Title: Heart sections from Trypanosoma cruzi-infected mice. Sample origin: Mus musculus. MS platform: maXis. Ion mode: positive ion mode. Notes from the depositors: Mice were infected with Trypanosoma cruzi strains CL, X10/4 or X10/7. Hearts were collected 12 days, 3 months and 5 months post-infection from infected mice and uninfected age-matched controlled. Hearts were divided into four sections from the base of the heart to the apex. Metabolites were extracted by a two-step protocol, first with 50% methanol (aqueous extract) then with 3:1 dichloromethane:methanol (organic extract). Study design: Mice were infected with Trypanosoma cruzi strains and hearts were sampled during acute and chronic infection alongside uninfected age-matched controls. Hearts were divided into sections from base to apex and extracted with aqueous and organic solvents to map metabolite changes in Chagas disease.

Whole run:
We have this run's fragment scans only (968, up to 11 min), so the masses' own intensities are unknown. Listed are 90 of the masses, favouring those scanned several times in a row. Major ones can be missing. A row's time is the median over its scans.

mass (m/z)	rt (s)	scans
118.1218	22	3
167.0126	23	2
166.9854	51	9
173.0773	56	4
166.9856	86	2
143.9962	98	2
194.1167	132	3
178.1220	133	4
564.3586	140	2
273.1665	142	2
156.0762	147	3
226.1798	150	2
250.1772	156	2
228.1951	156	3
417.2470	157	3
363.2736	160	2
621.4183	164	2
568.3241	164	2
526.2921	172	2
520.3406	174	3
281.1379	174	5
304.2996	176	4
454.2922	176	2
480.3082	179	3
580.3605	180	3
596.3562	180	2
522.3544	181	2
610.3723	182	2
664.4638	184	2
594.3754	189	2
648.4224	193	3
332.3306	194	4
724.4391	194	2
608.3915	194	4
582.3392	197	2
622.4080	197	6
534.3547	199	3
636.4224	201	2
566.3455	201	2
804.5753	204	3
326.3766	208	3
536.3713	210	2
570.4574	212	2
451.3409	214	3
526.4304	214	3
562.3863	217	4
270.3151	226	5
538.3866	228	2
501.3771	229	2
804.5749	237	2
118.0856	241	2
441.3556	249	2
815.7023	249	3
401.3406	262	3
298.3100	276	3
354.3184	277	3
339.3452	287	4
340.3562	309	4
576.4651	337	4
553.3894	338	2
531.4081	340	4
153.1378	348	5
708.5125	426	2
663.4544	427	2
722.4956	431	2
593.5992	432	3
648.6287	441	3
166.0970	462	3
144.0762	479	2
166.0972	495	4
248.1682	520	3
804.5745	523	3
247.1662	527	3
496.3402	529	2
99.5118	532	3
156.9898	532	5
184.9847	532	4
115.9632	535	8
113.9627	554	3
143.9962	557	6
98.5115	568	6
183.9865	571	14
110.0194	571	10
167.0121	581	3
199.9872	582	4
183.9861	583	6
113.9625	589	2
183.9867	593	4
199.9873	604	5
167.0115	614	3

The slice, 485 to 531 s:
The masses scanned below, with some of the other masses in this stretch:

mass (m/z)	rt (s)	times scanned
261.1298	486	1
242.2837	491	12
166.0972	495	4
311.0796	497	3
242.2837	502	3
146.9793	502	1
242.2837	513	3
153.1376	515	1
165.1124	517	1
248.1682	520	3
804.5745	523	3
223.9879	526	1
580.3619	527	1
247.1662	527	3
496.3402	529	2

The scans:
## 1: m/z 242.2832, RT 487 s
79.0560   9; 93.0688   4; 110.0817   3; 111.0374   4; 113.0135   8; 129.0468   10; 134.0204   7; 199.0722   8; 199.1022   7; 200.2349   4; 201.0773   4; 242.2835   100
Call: Composition C16H36N+; not identified further. A better scan would help confirm this.

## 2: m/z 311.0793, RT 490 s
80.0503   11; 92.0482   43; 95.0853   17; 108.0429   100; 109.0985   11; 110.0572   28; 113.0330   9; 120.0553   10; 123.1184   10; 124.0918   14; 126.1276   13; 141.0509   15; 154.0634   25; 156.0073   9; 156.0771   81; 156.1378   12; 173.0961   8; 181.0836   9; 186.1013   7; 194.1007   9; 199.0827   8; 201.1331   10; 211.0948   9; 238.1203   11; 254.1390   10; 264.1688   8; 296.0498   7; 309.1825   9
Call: Tentatively Sulfadimethoxine, COc1cc(NS(=O)(=O)c2ccc(N)cc2)nc(OC)n1 (C12H14N4O4S, [M+H]+). Confidence 0.61. Class: Benzene and substituted derivatives.
Ranked candidates for C12H14N4O4S [M+H]+:
61% Sulfadimethoxine, COc1cc(NS(=O)(=O)c2ccc(N)cc2)nc(OC)n1
11% Sulfadoxine, COc1ncnc(NS(=O)(=O)c2ccc(N)cc2)c1OC
6% sulphamoprine, COc1cc(OC)nc(NS(=O)(=O)c2ccc(N)cc2)n1
22% something else

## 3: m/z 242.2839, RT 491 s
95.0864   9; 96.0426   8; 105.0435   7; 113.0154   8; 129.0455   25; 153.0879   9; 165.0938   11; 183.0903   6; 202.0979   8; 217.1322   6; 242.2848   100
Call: Tentative composition C16H36N+.

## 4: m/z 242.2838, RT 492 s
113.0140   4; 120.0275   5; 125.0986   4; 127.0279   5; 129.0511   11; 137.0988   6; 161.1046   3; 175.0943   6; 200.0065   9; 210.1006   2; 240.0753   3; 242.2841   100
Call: Tentative composition C16H36N+.

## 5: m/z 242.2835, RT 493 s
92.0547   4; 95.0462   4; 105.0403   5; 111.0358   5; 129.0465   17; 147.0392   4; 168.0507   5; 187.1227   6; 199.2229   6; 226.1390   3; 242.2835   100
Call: Tentative composition C16H36N+. A better scan would help confirm this.

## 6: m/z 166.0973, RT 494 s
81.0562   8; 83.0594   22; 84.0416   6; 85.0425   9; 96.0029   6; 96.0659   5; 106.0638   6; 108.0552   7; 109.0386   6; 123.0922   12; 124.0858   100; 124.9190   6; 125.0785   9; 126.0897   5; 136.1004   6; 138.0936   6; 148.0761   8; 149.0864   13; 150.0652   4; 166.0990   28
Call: Peaks explained: 124.0858 C6H10N3+, 123.0922 C7H11N2+, 83.0594 C4H7N2+. Tentative composition C8H12N3O+. Confidence 0.63.

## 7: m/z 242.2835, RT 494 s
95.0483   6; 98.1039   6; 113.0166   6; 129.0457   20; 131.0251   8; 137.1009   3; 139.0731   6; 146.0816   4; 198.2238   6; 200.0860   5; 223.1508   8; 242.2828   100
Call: Tentative composition C16H36N+. A better scan would help confirm this.

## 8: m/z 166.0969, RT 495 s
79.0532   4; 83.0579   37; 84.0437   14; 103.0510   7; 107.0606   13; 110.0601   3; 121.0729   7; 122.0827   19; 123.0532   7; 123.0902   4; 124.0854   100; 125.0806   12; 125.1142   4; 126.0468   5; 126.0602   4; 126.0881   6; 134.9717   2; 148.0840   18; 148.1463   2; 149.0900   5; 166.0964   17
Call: C8H12N3O+; most likely C8H11N3O as [M+H]+. No structure assigned. A better scan would help confirm this. Confidence 0.84.
Ranked candidates for C8H11N3O [M+H]+:
8% N-(2,5-dimethylpyrimidin-4-yl)acetamide, CC(=O)Nc1nc(C)ncc1C (in silico)
4% CC(=O)Nc1cnc(C)nc1C (in silico)
3% CC(=O)Nc1nc(C)cnc1C (in silico)
85% something else

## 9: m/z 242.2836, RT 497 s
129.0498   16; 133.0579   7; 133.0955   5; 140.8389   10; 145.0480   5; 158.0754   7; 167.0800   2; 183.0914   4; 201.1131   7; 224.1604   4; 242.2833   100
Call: Tentative composition C16H36N+. A better scan would help confirm this.

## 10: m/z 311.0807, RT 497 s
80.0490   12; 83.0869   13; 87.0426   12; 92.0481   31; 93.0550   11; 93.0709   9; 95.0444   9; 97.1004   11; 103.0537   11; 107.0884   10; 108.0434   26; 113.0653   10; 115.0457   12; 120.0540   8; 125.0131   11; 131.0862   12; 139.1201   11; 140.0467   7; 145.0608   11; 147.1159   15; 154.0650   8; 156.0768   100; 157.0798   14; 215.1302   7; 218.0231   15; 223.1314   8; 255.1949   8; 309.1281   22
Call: Fragments: 218.0231 C6H8N3O4S+, 156.0768 C6H10N3O2+, 108.0434 C6H6NO+, 92.0481 C6H6N+, 87.0426 C4H7O2+, 80.0490 C5H6N+. Likely Sulfadimethoxine, COc1cc(NS(=O)(=O)c2ccc(N)cc2)nc(OC)n1 (C12H14N4O4S, [M+H]+). Confidence 0.75.
Ranked candidates for C12H14N4O4S [M+H]+:
75% Sulfadimethoxine, COc1cc(NS(=O)(=O)c2ccc(N)cc2)nc(OC)n1
9% Sulfadoxine, COc1ncnc(NS(=O)(=O)c2ccc(N)cc2)c1OC
9% sulphamoprine, COc1cc(OC)nc(NS(=O)(=O)c2ccc(N)cc2)n1
7% something else

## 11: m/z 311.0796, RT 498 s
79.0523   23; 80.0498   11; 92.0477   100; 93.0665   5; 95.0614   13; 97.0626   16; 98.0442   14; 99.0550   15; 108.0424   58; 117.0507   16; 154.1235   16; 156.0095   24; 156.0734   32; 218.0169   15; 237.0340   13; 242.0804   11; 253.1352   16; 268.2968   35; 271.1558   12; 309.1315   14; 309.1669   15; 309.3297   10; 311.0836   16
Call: Tentatively Sulfadimethoxine, COc1cc(NS(=O)(=O)c2ccc(N)cc2)nc(OC)n1 or a related isomer (C12H14N4O4S, [M+H]+). Confidence 0.65. Class: Benzene and substituted derivatives.
Ranked candidates for C12H14N4O4S [M+H]+:
43% Sulfadimethoxine, COc1cc(NS(=O)(=O)c2ccc(N)cc2)nc(OC)n1
13% Sulfadoxine, COc1ncnc(NS(=O)(=O)c2ccc(N)cc2)c1OC
5% sulphamoprine, COc1cc(OC)nc(NS(=O)(=O)c2ccc(N)cc2)n1
39% something else

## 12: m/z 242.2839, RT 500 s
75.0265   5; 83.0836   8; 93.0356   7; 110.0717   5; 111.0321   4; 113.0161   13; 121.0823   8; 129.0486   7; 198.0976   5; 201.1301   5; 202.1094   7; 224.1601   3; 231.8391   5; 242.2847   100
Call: Composition C16H36N+; not identified further. A better scan would help confirm this.

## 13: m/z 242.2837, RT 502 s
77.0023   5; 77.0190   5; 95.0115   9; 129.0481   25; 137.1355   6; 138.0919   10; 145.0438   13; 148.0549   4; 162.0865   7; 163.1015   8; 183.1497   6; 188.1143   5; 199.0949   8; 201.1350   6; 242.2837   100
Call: Tentative composition C16H36N+. A better scan would help confirm this.

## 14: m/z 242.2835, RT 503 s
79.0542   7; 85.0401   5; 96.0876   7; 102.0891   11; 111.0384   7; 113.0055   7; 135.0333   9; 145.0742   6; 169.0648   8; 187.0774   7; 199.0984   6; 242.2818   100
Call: Tentative composition C16H36N+. A better scan would help confirm this.

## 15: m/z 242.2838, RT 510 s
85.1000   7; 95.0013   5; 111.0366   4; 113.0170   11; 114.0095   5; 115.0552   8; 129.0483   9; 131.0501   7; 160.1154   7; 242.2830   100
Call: Tentative composition C16H36N+.

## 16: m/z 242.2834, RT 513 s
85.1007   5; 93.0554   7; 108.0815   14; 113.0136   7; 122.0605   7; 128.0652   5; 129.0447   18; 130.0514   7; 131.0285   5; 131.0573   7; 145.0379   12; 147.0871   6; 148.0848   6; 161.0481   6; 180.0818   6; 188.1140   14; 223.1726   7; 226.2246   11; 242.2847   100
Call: Tentative composition C16H36N+. A better scan would help confirm this.

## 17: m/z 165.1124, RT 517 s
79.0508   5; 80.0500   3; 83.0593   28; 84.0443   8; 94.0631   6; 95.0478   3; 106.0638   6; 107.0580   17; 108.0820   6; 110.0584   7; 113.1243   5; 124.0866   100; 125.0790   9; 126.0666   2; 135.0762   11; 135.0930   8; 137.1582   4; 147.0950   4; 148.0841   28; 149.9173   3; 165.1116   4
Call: Tentative composition C8H13N4+. A better scan would help confirm this. Confidence 0.73.

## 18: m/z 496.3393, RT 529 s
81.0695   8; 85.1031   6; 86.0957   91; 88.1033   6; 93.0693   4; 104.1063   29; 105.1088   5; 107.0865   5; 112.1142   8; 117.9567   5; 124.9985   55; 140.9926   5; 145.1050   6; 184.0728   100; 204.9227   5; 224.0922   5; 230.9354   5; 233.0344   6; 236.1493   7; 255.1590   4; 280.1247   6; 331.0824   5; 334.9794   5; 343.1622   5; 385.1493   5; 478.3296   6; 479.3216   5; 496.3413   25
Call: Fragments: 184.0728 C5H15NO4P+, 86.0957 C5H12N+. [M+H]+ of LPC 16:0, C24H50NO7P (rule-based lipid annotation). Branching and the place of the chain on the backbone are not determined.

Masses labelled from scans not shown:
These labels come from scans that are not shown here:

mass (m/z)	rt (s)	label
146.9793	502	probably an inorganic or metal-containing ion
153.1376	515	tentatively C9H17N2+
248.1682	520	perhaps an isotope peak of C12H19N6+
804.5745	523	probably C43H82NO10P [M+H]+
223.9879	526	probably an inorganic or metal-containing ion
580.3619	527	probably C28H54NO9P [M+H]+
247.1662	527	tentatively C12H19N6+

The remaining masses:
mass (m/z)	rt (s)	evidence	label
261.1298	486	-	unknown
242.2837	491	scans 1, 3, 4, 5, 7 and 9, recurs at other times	probably C16H36N+ (perhaps background, or a peak's tail)
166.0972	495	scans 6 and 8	probably C8H11N3O [M+H]+
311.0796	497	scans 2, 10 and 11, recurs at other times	likely Sulfadimethoxine, C12H14N4O4S [M+H]+, often an added standard (perhaps background, or a peak's tail)
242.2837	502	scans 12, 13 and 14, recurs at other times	probably C16H36N+ (perhaps background, or a peak's tail)
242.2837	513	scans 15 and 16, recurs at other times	tentatively C16H36N+ (perhaps background, or a peak's tail)
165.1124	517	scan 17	tentatively C8H13N4+
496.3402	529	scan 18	LPC 16:0, C24H50NO7P [M+H]+